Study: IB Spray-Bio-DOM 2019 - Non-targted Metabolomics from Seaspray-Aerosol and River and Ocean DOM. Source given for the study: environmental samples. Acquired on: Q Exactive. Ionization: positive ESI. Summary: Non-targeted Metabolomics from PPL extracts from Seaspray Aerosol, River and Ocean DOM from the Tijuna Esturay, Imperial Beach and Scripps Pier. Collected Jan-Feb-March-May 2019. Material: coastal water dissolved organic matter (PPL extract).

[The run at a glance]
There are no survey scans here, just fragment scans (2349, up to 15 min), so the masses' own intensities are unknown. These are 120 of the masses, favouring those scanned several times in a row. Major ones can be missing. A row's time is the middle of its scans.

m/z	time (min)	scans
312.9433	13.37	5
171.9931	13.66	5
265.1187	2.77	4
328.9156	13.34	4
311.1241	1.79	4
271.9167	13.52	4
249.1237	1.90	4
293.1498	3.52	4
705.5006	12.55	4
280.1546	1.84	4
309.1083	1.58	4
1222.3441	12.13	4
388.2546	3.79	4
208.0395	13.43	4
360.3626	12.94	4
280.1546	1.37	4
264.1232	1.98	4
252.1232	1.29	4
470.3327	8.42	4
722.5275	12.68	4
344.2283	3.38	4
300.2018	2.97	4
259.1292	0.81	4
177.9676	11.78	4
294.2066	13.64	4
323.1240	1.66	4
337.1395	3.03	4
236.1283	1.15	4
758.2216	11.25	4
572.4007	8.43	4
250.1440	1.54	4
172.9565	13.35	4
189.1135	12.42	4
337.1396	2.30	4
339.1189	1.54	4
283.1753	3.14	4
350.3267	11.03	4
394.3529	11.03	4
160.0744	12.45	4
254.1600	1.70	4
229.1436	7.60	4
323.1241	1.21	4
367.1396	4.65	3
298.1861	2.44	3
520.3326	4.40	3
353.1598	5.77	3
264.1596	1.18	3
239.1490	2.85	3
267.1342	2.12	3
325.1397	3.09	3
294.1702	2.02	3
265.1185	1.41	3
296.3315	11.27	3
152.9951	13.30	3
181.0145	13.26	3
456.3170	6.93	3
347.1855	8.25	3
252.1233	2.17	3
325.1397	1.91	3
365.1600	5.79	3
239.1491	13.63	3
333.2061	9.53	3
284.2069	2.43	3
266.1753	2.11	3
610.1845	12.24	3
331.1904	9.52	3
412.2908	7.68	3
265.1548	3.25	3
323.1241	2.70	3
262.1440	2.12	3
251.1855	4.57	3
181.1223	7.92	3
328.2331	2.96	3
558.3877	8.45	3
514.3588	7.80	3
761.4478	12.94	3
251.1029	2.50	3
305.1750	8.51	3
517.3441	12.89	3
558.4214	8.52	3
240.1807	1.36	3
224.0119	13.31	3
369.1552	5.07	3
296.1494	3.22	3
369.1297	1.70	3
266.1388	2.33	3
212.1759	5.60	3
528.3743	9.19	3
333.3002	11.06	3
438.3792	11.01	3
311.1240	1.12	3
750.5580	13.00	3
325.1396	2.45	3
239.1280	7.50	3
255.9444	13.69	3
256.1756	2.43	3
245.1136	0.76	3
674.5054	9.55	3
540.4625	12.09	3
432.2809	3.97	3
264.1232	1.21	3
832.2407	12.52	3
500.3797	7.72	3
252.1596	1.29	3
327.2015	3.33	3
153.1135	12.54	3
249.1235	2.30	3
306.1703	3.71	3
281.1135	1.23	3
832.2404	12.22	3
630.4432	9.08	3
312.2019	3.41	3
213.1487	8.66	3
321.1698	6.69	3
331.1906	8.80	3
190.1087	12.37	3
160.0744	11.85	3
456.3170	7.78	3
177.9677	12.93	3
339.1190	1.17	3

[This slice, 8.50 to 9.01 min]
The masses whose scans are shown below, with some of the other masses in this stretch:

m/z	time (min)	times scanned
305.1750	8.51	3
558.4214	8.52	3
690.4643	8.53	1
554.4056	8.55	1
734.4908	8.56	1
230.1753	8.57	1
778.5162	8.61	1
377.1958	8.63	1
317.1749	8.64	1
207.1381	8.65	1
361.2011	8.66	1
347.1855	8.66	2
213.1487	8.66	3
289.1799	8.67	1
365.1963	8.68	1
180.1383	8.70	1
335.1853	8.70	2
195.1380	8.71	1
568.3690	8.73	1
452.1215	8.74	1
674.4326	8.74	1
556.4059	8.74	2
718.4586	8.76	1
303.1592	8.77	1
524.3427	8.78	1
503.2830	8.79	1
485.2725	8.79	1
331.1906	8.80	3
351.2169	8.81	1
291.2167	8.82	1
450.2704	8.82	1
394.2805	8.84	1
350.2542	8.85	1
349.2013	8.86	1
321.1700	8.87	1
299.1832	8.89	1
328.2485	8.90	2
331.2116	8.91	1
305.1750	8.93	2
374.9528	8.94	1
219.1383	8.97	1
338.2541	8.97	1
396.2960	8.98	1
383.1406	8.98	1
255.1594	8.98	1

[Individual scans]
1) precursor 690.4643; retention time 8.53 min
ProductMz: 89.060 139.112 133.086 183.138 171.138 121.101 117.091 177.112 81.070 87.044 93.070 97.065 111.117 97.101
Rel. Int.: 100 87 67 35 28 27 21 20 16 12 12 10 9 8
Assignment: C32H68NO14+; most likely C32H64O14 as [M+NH4]+. No structure assigned. (p = 1.00).
Peaks:
  m/z 81.070 C6H9+
  m/z 87.044 C4H7O2+
  m/z 89.060 C4H9O2+
  m/z 93.070 C7H9+
  m/z 97.065 C6H9O+
  m/z 97.101 C7H13+
  m/z 111.117 C8H15+
  m/z 117.091 C6H13O2+
  m/z 121.101 C9H13+
  m/z 133.086 C6H13O3+
  m/z 139.112 C9H15O+
  m/z 171.138 C10H19O2+
  m/z 177.112 C8H17O4+
  m/z 183.138 C11H19O2+

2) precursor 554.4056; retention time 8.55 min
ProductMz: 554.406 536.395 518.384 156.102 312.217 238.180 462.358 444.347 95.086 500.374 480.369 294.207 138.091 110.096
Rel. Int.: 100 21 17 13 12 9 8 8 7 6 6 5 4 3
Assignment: Ion formula C31H56NO7+; adduct and structure open. (p = 0.91).
Peaks:
  m/z 95.086 C7H11+
  m/z 110.096 C7H12N+
  m/z 138.091 C8H12NO+
  m/z 156.102 C8H14NO2+
  m/z 238.180 C14H24NO2+
  m/z 294.207 C17H28NO3+
  m/z 312.217 C17H30NO4+
  m/z 444.347 C28H46NO3+
  m/z 462.358 C28H48NO4+ (loss of C3H8O3)
  m/z 480.369 C28H50NO5+ (loss of C3H6O2)
  m/z 500.374 C31H50NO4+ (loss of 3 H2O)
  m/z 518.384 C31H52NO5+ (loss of 2 H2O)
  m/z 536.395 C31H54NO6+ (loss of H2O)
  m/z 554.406 C31H56NO7+ (precursor)

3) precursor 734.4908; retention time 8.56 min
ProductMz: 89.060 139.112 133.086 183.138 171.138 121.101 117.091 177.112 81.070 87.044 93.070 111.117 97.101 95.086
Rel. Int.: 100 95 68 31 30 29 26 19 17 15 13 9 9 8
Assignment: C34H72NO15+; most likely C34H68O15 as [M+NH4]+. No structure assigned. (p = 0.99). Class: Fatty Acyls.
Peaks:
  m/z 81.070 C6H9+
  m/z 87.044 C4H7O2+
  m/z 89.060 C4H9O2+
  m/z 93.070 C7H9+
  m/z 95.086 C7H11+
  m/z 97.101 C7H13+
  m/z 111.117 C8H15+
  m/z 117.091 C6H13O2+
  m/z 121.101 C9H13+
  m/z 133.086 C6H13O3+
  m/z 139.112 C9H15O+
  m/z 171.138 C10H19O2+
  m/z 177.112 C8H17O4+
  m/z 183.138 C11H19O2+

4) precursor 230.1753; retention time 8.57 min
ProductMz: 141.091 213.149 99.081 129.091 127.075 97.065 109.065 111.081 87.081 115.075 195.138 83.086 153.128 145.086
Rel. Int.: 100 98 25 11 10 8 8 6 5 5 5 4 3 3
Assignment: C12H24NO3+; most likely C12H20O3 as [M+NH4]+. No structure assigned. (p = 0.94).
Peaks:
  m/z 87.081 C5H11O+ (loss of C7H13NO2)
  m/z 97.065 C6H9O+ (loss of C6H15NO2)
  m/z 99.081 C6H11O+ (loss of C6H13NO2)
  m/z 109.065 C7H9O+
  m/z 111.081 C7H11O+ (loss of C5H13NO2)
  m/z 115.075 C6H11O2+ (loss of C6H13NO)
  m/z 127.075 C7H11O2+ (loss of C5H13NO)
  m/z 129.091 C7H13O2+ (loss of C5H11NO)
  m/z 141.091 C8H13O2+ (loss of C4H11NO)
  m/z 195.138 C12H19O2+ (loss of H2O + NH3)
  m/z 213.149 C12H21O3+ (loss of NH3)

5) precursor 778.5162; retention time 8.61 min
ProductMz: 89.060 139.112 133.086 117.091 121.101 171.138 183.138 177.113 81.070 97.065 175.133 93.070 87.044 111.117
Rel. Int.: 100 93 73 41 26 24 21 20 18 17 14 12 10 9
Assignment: C36H76NO16+; most likely C36H72O16 as [M+NH4]+. No structure assigned. (p = 0.96).
Peaks:
  m/z 81.070 C6H9+
  m/z 87.044 C4H7O2+
  m/z 89.060 C4H9O2+
  m/z 93.070 C7H9+
  m/z 97.065 C6H9O+
  m/z 111.117 C8H15+
  m/z 117.091 C6H13O2+
  m/z 121.101 C9H13+
  m/z 133.086 C6H13O3+
  m/z 139.112 C9H15O+
  m/z 171.138 C10H19O2+
  m/z 175.133 C9H19O3+
  m/z 177.113 C8H17O4+
  m/z 183.138 C11H19O2+

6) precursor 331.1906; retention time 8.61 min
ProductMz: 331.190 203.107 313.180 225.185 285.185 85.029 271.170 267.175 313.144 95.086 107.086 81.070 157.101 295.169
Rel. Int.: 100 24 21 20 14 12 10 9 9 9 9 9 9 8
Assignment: Ion formula C20H27O4+; adduct and structure open. (p = 1.00).
Peaks:
  m/z 81.070 C6H9+
  m/z 85.029 C4H5O2+
  m/z 95.086 C7H11+
  m/z 107.086 C8H11+
  m/z 157.101 C12H13+ (loss of C8H14O4)
  m/z 203.107 C13H15O2+ (loss of C7H12O2)
  m/z 267.175 C19H23O+ (loss of CH2O2 + H2O)
  m/z 271.170 C18H23O2+ (loss of C2H4O2)
  m/z 285.185 C19H25O2+ (loss of CH2O2)
  m/z 295.169 C20H23O2+ (loss of 2 H2O)
  m/z 313.180 C20H25O3+ (loss of H2O)
  m/z 331.190 C20H27O4+ (precursor)

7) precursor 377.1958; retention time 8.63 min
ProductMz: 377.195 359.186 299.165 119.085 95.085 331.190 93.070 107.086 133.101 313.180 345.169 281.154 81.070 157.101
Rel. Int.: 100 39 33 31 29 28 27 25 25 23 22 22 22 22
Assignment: C21H29O6+; most likely C21H28O6 as [M+H]+. No structure assigned. (p = 0.88).
Peaks:
  m/z 81.070 C6H9+
  m/z 93.070 C7H9+
  m/z 95.085 C7H11+
  m/z 107.086 C8H11+
  m/z 119.085 C9H11+
  m/z 133.101 C10H13+
  m/z 157.101 C12H13+
  m/z 281.154 C19H21O2+
  m/z 299.165 C19H23O3+ (loss of C2H6O3)
  m/z 313.180 C20H25O3+ (loss of CH2O2 + H2O)
  m/z 331.190 C20H27O4+ (loss of CH2O2)
  m/z 345.169 C20H25O5+ (loss of CH4O)
  m/z 359.186 C21H27O5+ (loss of H2O)
  m/z 377.195 C21H29O6+ (precursor)

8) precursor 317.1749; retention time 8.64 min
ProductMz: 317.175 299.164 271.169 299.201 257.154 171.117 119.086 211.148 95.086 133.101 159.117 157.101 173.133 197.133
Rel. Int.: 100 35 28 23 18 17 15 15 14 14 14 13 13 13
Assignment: C19H25O4+; most likely C19H24O4 as [M+H]+. No structure assigned. (p = 0.74).
Peaks:
  m/z 95.086 C7H11+
  m/z 119.086 C9H11+ (loss of C10H14O4)
  m/z 133.101 C10H13+ (loss of C9H12O4)
  m/z 157.101 C12H13+ (loss of C7H12O4)
  m/z 159.117 C12H15+ (loss of C7H10O4)
  m/z 171.117 C13H15+ (loss of C6H10O4)
  m/z 173.133 C13H17+ (loss of C6H8O4)
  m/z 197.133 C15H17+ (loss of C4H8O4)
  m/z 211.148 C16H19+ (loss of C3H6O4)
  m/z 257.154 C17H21O2+ (loss of C2H4O2)
  m/z 271.169 C18H23O2+ (loss of CH2O2)
  m/z 299.164 C19H23O3+ (loss of H2O)
  m/z 317.175 C19H25O4+ (precursor)

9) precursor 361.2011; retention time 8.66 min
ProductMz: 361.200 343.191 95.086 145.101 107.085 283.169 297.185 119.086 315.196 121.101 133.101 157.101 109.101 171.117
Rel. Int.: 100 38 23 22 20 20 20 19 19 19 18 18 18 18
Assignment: Ion formula C21H29O5+; adduct and structure open. (p = 1.00).
Peaks:
  m/z 95.086 C7H11+
  m/z 107.085 C8H11+
  m/z 109.101 C8H13+
  m/z 119.086 C9H11+
  m/z 121.101 C9H13+
  m/z 133.101 C10H13+
  m/z 145.101 C11H13+
  m/z 157.101 C12H13+
  m/z 171.117 C13H15+ (loss of C8H14O5)
  m/z 283.169 C19H23O2+ (loss of C2H6O3)
  m/z 297.185 C20H25O2+ (loss of CH2O2 + H2O)
  m/z 315.196 C20H27O3+ (loss of CH2O2)
  m/z 343.191 C21H27O4+ (loss of H2O)
  m/z 361.200 C21H29O5+ (precursor)

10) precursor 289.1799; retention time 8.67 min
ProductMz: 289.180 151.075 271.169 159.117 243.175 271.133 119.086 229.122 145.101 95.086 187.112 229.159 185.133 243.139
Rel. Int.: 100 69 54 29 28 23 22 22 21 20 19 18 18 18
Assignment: Ion formula C18H25O3+; adduct and structure open. (p = 1.00).
Peaks:
  m/z 95.086 C7H11+ (loss of C11H14O3)
  m/z 119.086 C9H11+ (loss of C9H14O3)
  m/z 145.101 C11H13+ (loss of C7H12O3)
  m/z 151.075 C9H11O2+ (loss of C9H14O)
  m/z 159.117 C12H15+ (loss of C6H10O3)
  m/z 185.133 C14H17+ (loss of C4H8O3)
  m/z 187.112 C13H15O+ (loss of C5H10O2)
  m/z 229.122 C15H17O2+ (loss of C3H8O)
  m/z 229.159 C16H21O+ (loss of C2H4O2)
  m/z 243.139 C16H19O2+ (loss of C2H6O)
  m/z 243.175 C17H23O+ (loss of CH2O2)
  m/z 271.169 C18H23O2+ (loss of H2O)
  m/z 289.180 C18H25O3+ (precursor)

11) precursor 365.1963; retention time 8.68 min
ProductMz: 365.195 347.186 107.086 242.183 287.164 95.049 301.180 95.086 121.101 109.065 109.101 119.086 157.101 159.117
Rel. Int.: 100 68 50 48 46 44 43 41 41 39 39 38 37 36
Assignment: Ion formula C20H29O6+; adduct and structure open. (p = 1.00).
Peaks:
  m/z 95.049 C6H7O+
  m/z 95.086 C7H11+
  m/z 107.086 C8H11+
  m/z 109.065 C7H9O+
  m/z 109.101 C8H13+
  m/z 119.086 C9H11+
  m/z 121.101 C9H13+
  m/z 157.101 C12H13+
  m/z 159.117 C12H15+
  m/z 287.164 C18H23O3+ (loss of C2H6O3)
  m/z 301.180 C19H25O3+ (loss of CH2O2 + H2O)
  m/z 347.186 C20H27O5+ (loss of H2O)
  m/z 365.195 C20H29O6+ (precursor)

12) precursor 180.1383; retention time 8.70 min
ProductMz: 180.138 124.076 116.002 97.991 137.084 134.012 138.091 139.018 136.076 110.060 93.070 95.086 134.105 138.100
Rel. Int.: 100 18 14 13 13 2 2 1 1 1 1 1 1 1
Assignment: Ion formula C11H18NO+; adduct and structure open. (p = 1.00).
Peaks:
  m/z 93.070 C7H9+ (loss of C4H9NO)
  m/z 95.086 C7H11+ (loss of C4H7NO)
  m/z 110.060 C6H8NO+ (loss of C5H10)
  m/z 124.076 C7H10NO+ (loss of C4H8)
  m/z 136.076 C8H10NO+ (loss of C3H8)
  m/z 137.084 C8H11NO+•
  m/z 138.091 C8H12NO+ (loss of C3H6)
  m/z 180.138 C11H18NO+ (precursor)

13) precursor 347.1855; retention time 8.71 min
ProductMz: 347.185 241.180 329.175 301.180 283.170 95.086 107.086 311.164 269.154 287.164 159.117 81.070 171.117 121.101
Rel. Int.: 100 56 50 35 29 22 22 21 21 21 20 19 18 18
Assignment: Ion formula C20H27O5+; adduct and structure open. (p = 1.00).
Peaks:
  m/z 81.070 C6H9+
  m/z 95.086 C7H11+
  m/z 107.086 C8H11+
  m/z 121.101 C9H13+
  m/z 159.117 C12H15+ (loss of C8H12O5)
  m/z 171.117 C13H15+ (loss of C7H12O5)
  m/z 269.154 C18H21O2+ (loss of C2H6O3)
  m/z 283.170 C19H23O2+ (loss of CH2O2 + H2O)
  m/z 287.164 C18H23O3+ (loss of C2H4O2)
  m/z 301.180 C19H25O3+ (loss of CH2O2)
  m/z 311.164 C20H23O3+ (loss of 2 H2O)
  m/z 329.175 C20H25O4+ (loss of H2O)
  m/z 347.185 C20H27O5+ (precursor)

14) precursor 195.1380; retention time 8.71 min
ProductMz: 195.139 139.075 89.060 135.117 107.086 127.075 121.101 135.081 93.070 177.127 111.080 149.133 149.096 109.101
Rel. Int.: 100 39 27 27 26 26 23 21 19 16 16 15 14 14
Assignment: Ion formula C12H19O2+; adduct and structure open. (p = 1.00).
Peaks:
  m/z 93.070 C7H9+ (loss of C5H10O2)
  m/z 107.086 C8H11+ (loss of C4H8O2)
  m/z 109.101 C8H13+ (loss of C4H6O2)
  m/z 111.080 C7H11O+ (loss of C5H8O)
  m/z 121.101 C9H13+ (loss of C3H6O2)
  m/z 127.075 C7H11O2+ (loss of C5H8)
  m/z 135.081 C9H11O+ (loss of C3H8O)
  m/z 135.117 C10H15+ (loss of C2H4O2)
  m/z 139.075 C8H11O2+ (loss of C4H8)
  m/z 149.096 C10H13O+ (loss of C2H6O)
  m/z 149.133 C11H17+ (loss of CH2O2)
  m/z 177.127 C12H17O+ (loss of H2O)
  m/z 195.139 C12H19O2+ (precursor)

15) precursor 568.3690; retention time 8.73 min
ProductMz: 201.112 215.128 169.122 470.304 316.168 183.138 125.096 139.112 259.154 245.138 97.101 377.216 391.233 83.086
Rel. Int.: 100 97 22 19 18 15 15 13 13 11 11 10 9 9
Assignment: C27H54NO11+; most likely C27H50O11 as [M+NH4]+. No structure assigned. (p = 0.94).
Peaks:
  m/z 83.086 C6H11+
  m/z 97.101 C7H13+
  m/z 125.096 C8H13O+
  m/z 139.112 C9H15O+
  m/z 169.122 C10H17O2+
  m/z 183.138 C11H19O2+
  m/z 201.112 C10H17O4+
  m/z 215.128 C11H19O4+
  m/z 245.138 C12H21O5+
  m/z 259.154 C13H23O5+
  m/z 391.233 C19H35O8+ (loss of C8H19NO3)

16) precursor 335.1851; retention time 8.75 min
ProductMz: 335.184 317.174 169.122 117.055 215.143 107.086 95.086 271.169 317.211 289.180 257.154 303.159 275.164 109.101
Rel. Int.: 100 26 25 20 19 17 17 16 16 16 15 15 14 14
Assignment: Ion formula C19H27O5+; adduct and structure open. (p = 0.98).
Peaks:
  m/z 95.086 C7H11+
  m/z 107.086 C8H11+
  m/z 109.101 C8H13+
  m/z 117.055 C5H9O3+
  m/z 169.122 C10H17O2+ (loss of C9H10O3)
  m/z 215.143 C15H19O+ (loss of C4H8O4)
  m/z 257.154 C17H21O2+ (loss of C2H6O3)
  m/z 271.169 C18H23O2+ (loss of CH2O2 + H2O)
  m/z 275.164 C17H23O3+ (loss of C2H4O2)
  m/z 289.180 C18H25O3+ (loss of CH2O2)
  m/z 303.159 C18H23O4+ (loss of CH4O)
  m/z 317.174 C19H25O4+ (loss of H2O)
  m/z 335.184 C19H27O5+ (precursor)

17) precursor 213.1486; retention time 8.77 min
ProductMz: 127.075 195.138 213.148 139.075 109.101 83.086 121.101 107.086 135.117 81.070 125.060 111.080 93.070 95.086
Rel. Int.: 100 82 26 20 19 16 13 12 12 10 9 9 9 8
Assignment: Ion formula C12H21O3+; adduct and structure open. (p = 1.00).
Peaks:
  m/z 81.070 C6H9+ (loss of C6H12O3)
  m/z 83.086 C6H11+ (loss of C6H10O3)
  m/z 93.070 C7H9+ (loss of C5H12O3)
  m/z 95.086 C7H11+ (loss of C5H10O3)
  m/z 107.086 C8H11+ (loss of C4H10O3)
  m/z 109.101 C8H13+ (loss of C4H8O3)
  m/z 111.080 C7H11O+ (loss of C5H10O2)
  m/z 121.101 C9H13+ (loss of C3H8O3)
  m/z 125.060 C7H9O2+ (loss of C5H12O)
  m/z 127.075 C7H11O2+ (loss of C5H10O)
  m/z 135.117 C10H15+ (loss of C2H6O3)
  m/z 139.075 C8H11O2+ (loss of C4H10O)
  m/z 195.138 C12H19O2+ (loss of H2O)
  m/z 213.148 C12H21O3+ (precursor)

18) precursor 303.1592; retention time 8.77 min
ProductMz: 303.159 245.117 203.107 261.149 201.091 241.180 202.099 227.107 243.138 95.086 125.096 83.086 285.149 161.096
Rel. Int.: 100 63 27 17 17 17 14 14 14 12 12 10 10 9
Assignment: Ion formula C18H23O4+; adduct and structure open. (p = 1.00).
Peaks:
  m/z 83.086 C6H11+
  m/z 95.086 C7H11+
  m/z 125.096 C8H13O+ (loss of C10H10O3)
  m/z 161.096 C11H13O+ (loss of C7H10O3)
  m/z 201.091 C13H13O2+ (loss of C5H10O2)
  m/z 202.099 C13H14O2+•
  m/z 203.107 C13H15O2+ (loss of C5H8O2)
  m/z 227.107 C15H15O2+ (loss of C3H8O2)
  m/z 243.138 C16H19O2+ (loss of C2H4O2)
  m/z 245.117 C15H17O3+ (loss of C3H6O)
  m/z 261.149 C16H21O3+ (loss of C2H2O)
  m/z 285.149 C18H21O3+ (loss of H2O)
  m/z 303.159 C18H23O4+ (precursor)

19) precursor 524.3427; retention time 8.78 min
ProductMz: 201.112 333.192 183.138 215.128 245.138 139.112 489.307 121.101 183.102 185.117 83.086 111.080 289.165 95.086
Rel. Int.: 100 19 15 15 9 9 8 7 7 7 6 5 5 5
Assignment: C25H50NO10+; most likely C25H46O10 as [M+NH4]+. No structure assigned. (p = 0.99).
Peaks:
  m/z 83.086 C6H11+
  m/z 95.086 C7H11+
  m/z 111.080 C7H11O+
  m/z 121.101 C9H13+
  m/z 139.112 C9H15O+
  m/z 183.102 C10H15O3+
  m/z 183.138 C11H19O2+
  m/z 185.117 C10H17O3+
  m/z 201.112 C10H17O4+
  m/z 215.128 C11H19O4+
  m/z 245.138 C12H21O5+
  m/z 289.165 C14H25O6+
  m/z 333.192 C16H29O7+ (loss of C9H21NO3)
  m/z 489.307 C25H45O9+ (loss of H2O + NH3)

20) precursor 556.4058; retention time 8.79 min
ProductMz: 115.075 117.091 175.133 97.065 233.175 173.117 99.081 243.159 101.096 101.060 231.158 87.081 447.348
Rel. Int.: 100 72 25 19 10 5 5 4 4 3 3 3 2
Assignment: C27H58NO10+; most likely C27H54O10 as [M+NH4]+. No structure assigned. (p = 0.97).
Peaks:
  m/z 97.065 C6H9O+
  m/z 99.081 C6H11O+
  m/z 115.075 C6H11O2+
  m/z 117.091 C6H13O2+
  m/z 173.117 C9H17O3+
  m/z 175.133 C9H19O3+
  m/z 233.175 C12H25O4+

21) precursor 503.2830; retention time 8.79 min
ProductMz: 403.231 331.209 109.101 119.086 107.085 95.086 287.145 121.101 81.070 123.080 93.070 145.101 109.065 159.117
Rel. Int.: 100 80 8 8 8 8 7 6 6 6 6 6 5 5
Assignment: Low-mass fragments fit 159.117 C12H15+, 145.101 C11H13+, 123.080 C8H11O+, 121.101 C9H13+, 119.086 C9H11+, 109.101 C8H13+, 109.065 C7H9O+, 107.085 C8H11+, 95.086 C7H11+, 93.070 C7H9+, 81.070 C6H9+. Candidate ion formulas, none certain: C29H43O5S+ 0.35; C23H44NaO10+ 0.12.

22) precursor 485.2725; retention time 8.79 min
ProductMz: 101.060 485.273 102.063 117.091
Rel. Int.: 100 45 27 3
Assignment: C23H42NaO9+; most likely C23H42O9 as [M+Na]+. No structure assigned. This ion alone may not settle the call. (p = 0.92).
Peaks:
  m/z 101.060 C5H9O2+
  m/z 485.273 C23H42NaO9+ (precursor)

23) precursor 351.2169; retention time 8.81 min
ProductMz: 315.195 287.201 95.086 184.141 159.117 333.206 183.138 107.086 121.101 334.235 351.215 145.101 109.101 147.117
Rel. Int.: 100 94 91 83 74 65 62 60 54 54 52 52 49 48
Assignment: Ion formula C20H31O5+; adduct and structure open. (p = 1.00).
Peaks:
  m/z 95.086 C7H11+
  m/z 107.086 C8H11+
  m/z 109.101 C8H13+
  m/z 121.101 C9H13+
  m/z 145.101 C11H13+
  m/z 147.117 C11H15+
  m/z 159.117 C12H15+ (loss of C8H16O5)
  m/z 183.138 C11H19O2+ (loss of C9H12O3)
  m/z 287.201 C19H27O2+ (loss of CH2O2 + H2O)
  m/z 315.195 C20H27O3+ (loss of 2 H2O)
  m/z 333.206 C20H29O4+ (loss of H2O)
  m/z 351.215 C20H31O5+ (precursor)

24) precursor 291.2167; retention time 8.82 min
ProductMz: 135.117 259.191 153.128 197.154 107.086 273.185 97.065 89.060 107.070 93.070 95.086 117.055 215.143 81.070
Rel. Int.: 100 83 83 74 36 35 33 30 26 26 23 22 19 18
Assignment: C15H31O5+; most likely C15H30O5 as [M+H]+. No structure assigned. (p = 0.99).
Peaks:
  m/z 81.070 C6H9+
  m/z 89.060 C4H9O2+
  m/z 93.070 C7H9+
  m/z 95.086 C7H11+
  m/z 97.065 C6H9O+
  m/z 107.070 C4H11O3+ (loss of C11H20O2)
  m/z 107.086 C8H11+
  m/z 117.055 C5H9O3+ (loss of C10H22O2)
  m/z 135.117 C10H15+
  m/z 153.128 C10H17O+
  m/z 197.154 C12H21O2+
  m/z 259.191 C14H27O4+ (loss of CH4O)

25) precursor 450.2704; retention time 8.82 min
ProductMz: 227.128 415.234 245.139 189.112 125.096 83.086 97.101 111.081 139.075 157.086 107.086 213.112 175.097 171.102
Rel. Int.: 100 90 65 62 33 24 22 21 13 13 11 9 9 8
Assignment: Tentative composition C21H40NO9+.
Peaks:
  m/z 83.086 C6H11+
  m/z 97.101 C7H13+
  m/z 107.086 C8H11+
  m/z 111.081 C7H11O+
  m/z 125.096 C8H13O+
  m/z 139.075 C8H11O2+
  m/z 157.086 C8H13O3+
  m/z 171.102 C9H15O3+
  m/z 175.097 C8H15O4+
  m/z 189.112 C9H17O4+
  m/z 213.112 C11H17O4+
  m/z 227.128 C12H19O4+
  m/z 245.139 C12H21O5+
  m/z 415.234 C21H35O8+ (loss of H2O + NH3)

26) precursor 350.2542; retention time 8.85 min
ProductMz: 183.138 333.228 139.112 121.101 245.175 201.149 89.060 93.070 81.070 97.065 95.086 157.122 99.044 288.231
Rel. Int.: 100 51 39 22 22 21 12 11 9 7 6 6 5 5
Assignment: C17H36NO6+; most likely C17H32O6 as [M+NH4]+. No structure assigned. (p = 0.87).
Peaks:
  m/z 81.070 C6H9+
  m/z 89.060 C4H9O2+
  m/z 93.070 C7H9+
  m/z 95.086 C7H11+
  m/z 97.065 C6H9O+
  m/z 99.044 C5H7O2+
  m/z 121.101 C9H13+
  m/z 139.112 C9H15O+
  m/z 157.122 C9H17O2+ (loss of C8H19NO4)
  m/z 183.138 C11H19O2+
  m/z 201.149 C11H21O3+ (loss of C6H15NO3)
  m/z 245.175 C13H25O4+ (loss of C4H11NO2)
  m/z 333.228 C17H33O6+ (loss of NH3)

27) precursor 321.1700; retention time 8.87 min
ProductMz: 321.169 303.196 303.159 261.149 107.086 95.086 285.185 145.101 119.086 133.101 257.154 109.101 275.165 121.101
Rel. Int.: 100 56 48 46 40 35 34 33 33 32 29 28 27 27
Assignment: C18H25O5+; most likely C18H24O5 as [M+H]+. No structure assigned. (p = 0.85).
Peaks:
  m/z 95.086 C7H11+
  m/z 107.086 C8H11+
  m/z 109.101 C8H13+
  m/z 119.086 C9H11+
  m/z 121.101 C9H13+
  m/z 133.101 C10H13+ (loss of C8H12O5)
  m/z 145.101 C11H13+ (loss of C7H12O5)
  m/z 257.154 C17H21O2+ (loss of CH2O2 + H2O)
  m/z 261.149 C16H21O3+ (loss of C2H4O2)
  m/z 275.165 C17H23O3+ (loss of CH2O2)
  m/z 303.159 C18H23O4+ (loss of H2O)
  m/z 321.169 C18H25O5+ (precursor)

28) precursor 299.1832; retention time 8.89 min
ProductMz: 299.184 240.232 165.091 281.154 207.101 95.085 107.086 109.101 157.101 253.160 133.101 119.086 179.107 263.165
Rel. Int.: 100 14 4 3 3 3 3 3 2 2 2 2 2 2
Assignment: C14H28NaO5+; most likely C14H28O5 as [M+Na]+. No structure assigned. This ion alone may not settle the call. (p = 0.93).
Peaks:
  m/z 95.085 C7H11+
  m/z 107.086 C8H11+
  m/z 109.101 C8H13+
  m/z 119.086 C9H11+
  m/z 133.101 C10H13+
  m/z 157.101 C12H13+
  m/z 179.107 C11H15O2+
  m/z 299.184 C14H28NaO5+ (precursor)

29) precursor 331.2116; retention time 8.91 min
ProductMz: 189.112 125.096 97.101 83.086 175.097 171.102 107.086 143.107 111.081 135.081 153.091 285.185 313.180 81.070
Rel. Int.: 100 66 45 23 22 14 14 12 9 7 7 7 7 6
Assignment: C17H31O6+; most likely C17H30O6 as [M+H]+. No structure assigned. (p = 0.99).
Peaks:
  m/z 81.070 C6H9+
  m/z 83.086 C6H11+
  m/z 97.101 C7H13+
  m/z 107.086 C8H11+
  m/z 111.081 C7H11O+
  m/z 125.096 C8H13O+
  m/z 135.081 C9H11O+
  m/z 143.107 C8H15O2+ (loss of C9H16O4)
  m/z 153.091 C9H13O2+ (loss of C8H18O4)
  m/z 171.102 C9H15O3+ (loss of C8H16O3)
  m/z 175.097 C8H15O4+ (loss of C9H16O2)
  m/z 189.112 C9H17O4+ (loss of C8H14O2)

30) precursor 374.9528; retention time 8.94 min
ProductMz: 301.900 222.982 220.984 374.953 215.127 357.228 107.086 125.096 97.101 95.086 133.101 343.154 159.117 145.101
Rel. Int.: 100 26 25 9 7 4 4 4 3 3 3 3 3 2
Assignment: Candidate ion formulas, none certain: C16H9BrClN2O2+ 0.15.

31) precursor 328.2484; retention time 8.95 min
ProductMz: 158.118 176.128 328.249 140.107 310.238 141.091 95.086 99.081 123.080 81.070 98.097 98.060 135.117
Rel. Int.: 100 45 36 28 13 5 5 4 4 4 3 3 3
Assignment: [M+H]+ of C18H33NO4; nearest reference CC(C)CC1NC(=O)CCCCCCCC(C)OC(=O)CC1O, or a close isomer.
Peaks:
  m/z 123.080 C8H11O+
  m/z 135.117 C10H15+ (loss of C8H19NO4)
  m/z 140.107 C8H14NO+ (loss of C10H20O3)
  m/z 158.118 C8H16NO2+ (loss of C10H18O2)
  m/z 176.128 C8H18NO3+ (loss of C10H16O)
  m/z 310.238 C18H32NO3+ (loss of H2O)
  m/z 328.249 C18H34NO4+ (precursor)

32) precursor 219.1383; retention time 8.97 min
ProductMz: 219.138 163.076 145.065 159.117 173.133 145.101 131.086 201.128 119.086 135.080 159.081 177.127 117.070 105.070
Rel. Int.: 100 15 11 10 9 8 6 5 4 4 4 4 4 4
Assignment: Ion formula C14H19O2+; adduct and structure open. (p = 1.00).
Peaks:
  m/z 105.070 C8H9+ (loss of C6H10O2)
  m/z 117.070 C9H9+ (loss of C5H10O2)
  m/z 119.086 C9H11+ (loss of C5H8O2)
  m/z 131.086 C10H11+ (loss of C4H8O2)
  m/z 135.080 C9H11O+ (loss of C5H8O)
  m/z 145.065 C10H9O+ (loss of C4H10O)
  m/z 145.101 C11H13+ (loss of C3H6O2)
  m/z 159.081 C11H11O+ (loss of C3H8O)
  m/z 159.117 C12H15+ (loss of C2H4O2)
  m/z 163.076 C10H11O2+ (loss of C4H8)
  m/z 173.133 C13H17+ (loss of CH2O2)
  m/z 177.127 C12H17O+ (loss of C2H2O)
  m/z 201.128 C14H17O+ (loss of H2O)
  m/z 219.138 C14H19O2+ (precursor)

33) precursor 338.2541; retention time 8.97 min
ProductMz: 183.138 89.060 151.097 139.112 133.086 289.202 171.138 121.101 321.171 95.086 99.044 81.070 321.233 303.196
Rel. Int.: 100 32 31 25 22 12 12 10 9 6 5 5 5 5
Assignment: C16H36NO6+; most likely C16H32O6 as [M+NH4]+. No structure assigned. (p = 0.97). Class: Fatty Acyls.
Peaks:
  m/z 81.070 C6H9+
  m/z 89.060 C4H9O2+
  m/z 95.086 C7H11+
  m/z 99.044 C5H7O2+
  m/z 121.101 C9H13+
  m/z 133.086 C6H13O3+
  m/z 139.112 C9H15O+
  m/z 151.097 C6H15O4+ (loss of C10H21NO2)
  m/z 171.138 C10H19O2+
  m/z 183.138 C11H19O2+
  m/z 289.202 C15H29O5+

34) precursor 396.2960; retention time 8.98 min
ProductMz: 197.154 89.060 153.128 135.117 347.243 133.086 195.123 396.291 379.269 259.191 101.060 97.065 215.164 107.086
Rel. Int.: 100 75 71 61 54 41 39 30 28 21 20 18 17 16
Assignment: C19H42NO7+; most likely C19H38O7 as [M+NH4]+. No structure assigned. (p = 1.00).
Ranked candidates for C19H38O7 [M+NH4]+:
  10% COC(=O)CCCCCCCCCOCCOCCOCCOCCO (in silico)
  90% something else
Peaks:
  m/z 89.060 C4H9O2+
  m/z 97.065 C6H9O+
  m/z 101.060 C5H9O2+
  m/z 107.086 C8H11+
  m/z 133.086 C6H13O3+
  m/z 135.117 C10H15+
  m/z 153.128 C10H17O+
  m/z 195.123 C8H19O5+
  m/z 197.154 C12H21O2+
  m/z 215.164 C12H23O3+
  m/z 347.243 C18H35O6+
  m/z 379.269 C19H39O7+ (loss of NH3)

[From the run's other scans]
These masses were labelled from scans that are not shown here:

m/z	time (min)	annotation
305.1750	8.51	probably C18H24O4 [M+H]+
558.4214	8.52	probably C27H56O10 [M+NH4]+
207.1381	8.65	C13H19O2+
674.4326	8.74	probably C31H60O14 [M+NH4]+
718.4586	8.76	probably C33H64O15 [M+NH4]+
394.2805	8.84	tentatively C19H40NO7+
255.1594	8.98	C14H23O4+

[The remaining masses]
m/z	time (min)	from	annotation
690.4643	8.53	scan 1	probably C32H64O14 [M+NH4]+, in a PEG-type series, so probably a contaminant
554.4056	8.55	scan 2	C31H56NO7+
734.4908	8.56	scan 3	probably C34H68O15 [M+NH4]+, in a PEG-type series, so probably a contaminant
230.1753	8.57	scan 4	probably C12H20O3 [M+NH4]+
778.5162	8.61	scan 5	probably C36H72O16 [M+NH4]+, in a PEG-type series, so probably a contaminant
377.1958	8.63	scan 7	probably C21H28O6 [M+H]+
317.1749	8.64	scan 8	probably C19H24O4 [M+H]+
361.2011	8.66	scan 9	C21H29O5+
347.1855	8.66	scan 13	C20H27O5+
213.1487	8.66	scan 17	C12H21O3+
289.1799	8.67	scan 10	C18H25O3+
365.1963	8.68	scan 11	C20H29O6+
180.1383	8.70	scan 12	C11H18NO+
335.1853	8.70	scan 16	C19H27O5+
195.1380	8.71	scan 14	C12H19O2+
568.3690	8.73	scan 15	probably C27H50O11 [M+NH4]+
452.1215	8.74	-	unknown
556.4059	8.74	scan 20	probably C27H54O10 [M+NH4]+
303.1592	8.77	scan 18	C18H23O4+
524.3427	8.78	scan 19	probably C25H46O10 [M+NH4]+
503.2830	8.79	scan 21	unknown
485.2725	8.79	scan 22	probably C23H42O9 [M+Na]+
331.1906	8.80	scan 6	C20H27O4+
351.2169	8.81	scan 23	C20H31O5+
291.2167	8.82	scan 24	probably C15H30O5 [M+H]+
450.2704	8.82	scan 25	tentatively C21H40NO9+
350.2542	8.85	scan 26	probably C17H32O6 [M+NH4]+
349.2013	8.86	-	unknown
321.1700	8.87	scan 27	probably C18H24O5 [M+H]+
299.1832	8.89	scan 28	probably C14H28O5 [M+Na]+
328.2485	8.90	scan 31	tentatively CC(C)CC1NC(=O)CCCCCCCC(C)OC(=O)CC1O or an isomer, C18H33NO4 [M+H]+
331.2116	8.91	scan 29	probably C17H30O6 [M+H]+
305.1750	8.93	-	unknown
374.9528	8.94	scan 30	unknown
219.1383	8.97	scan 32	C14H19O2+
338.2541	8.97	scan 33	probably C16H32O6 [M+NH4]+
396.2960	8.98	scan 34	probably C19H38O7 [M+NH4]+
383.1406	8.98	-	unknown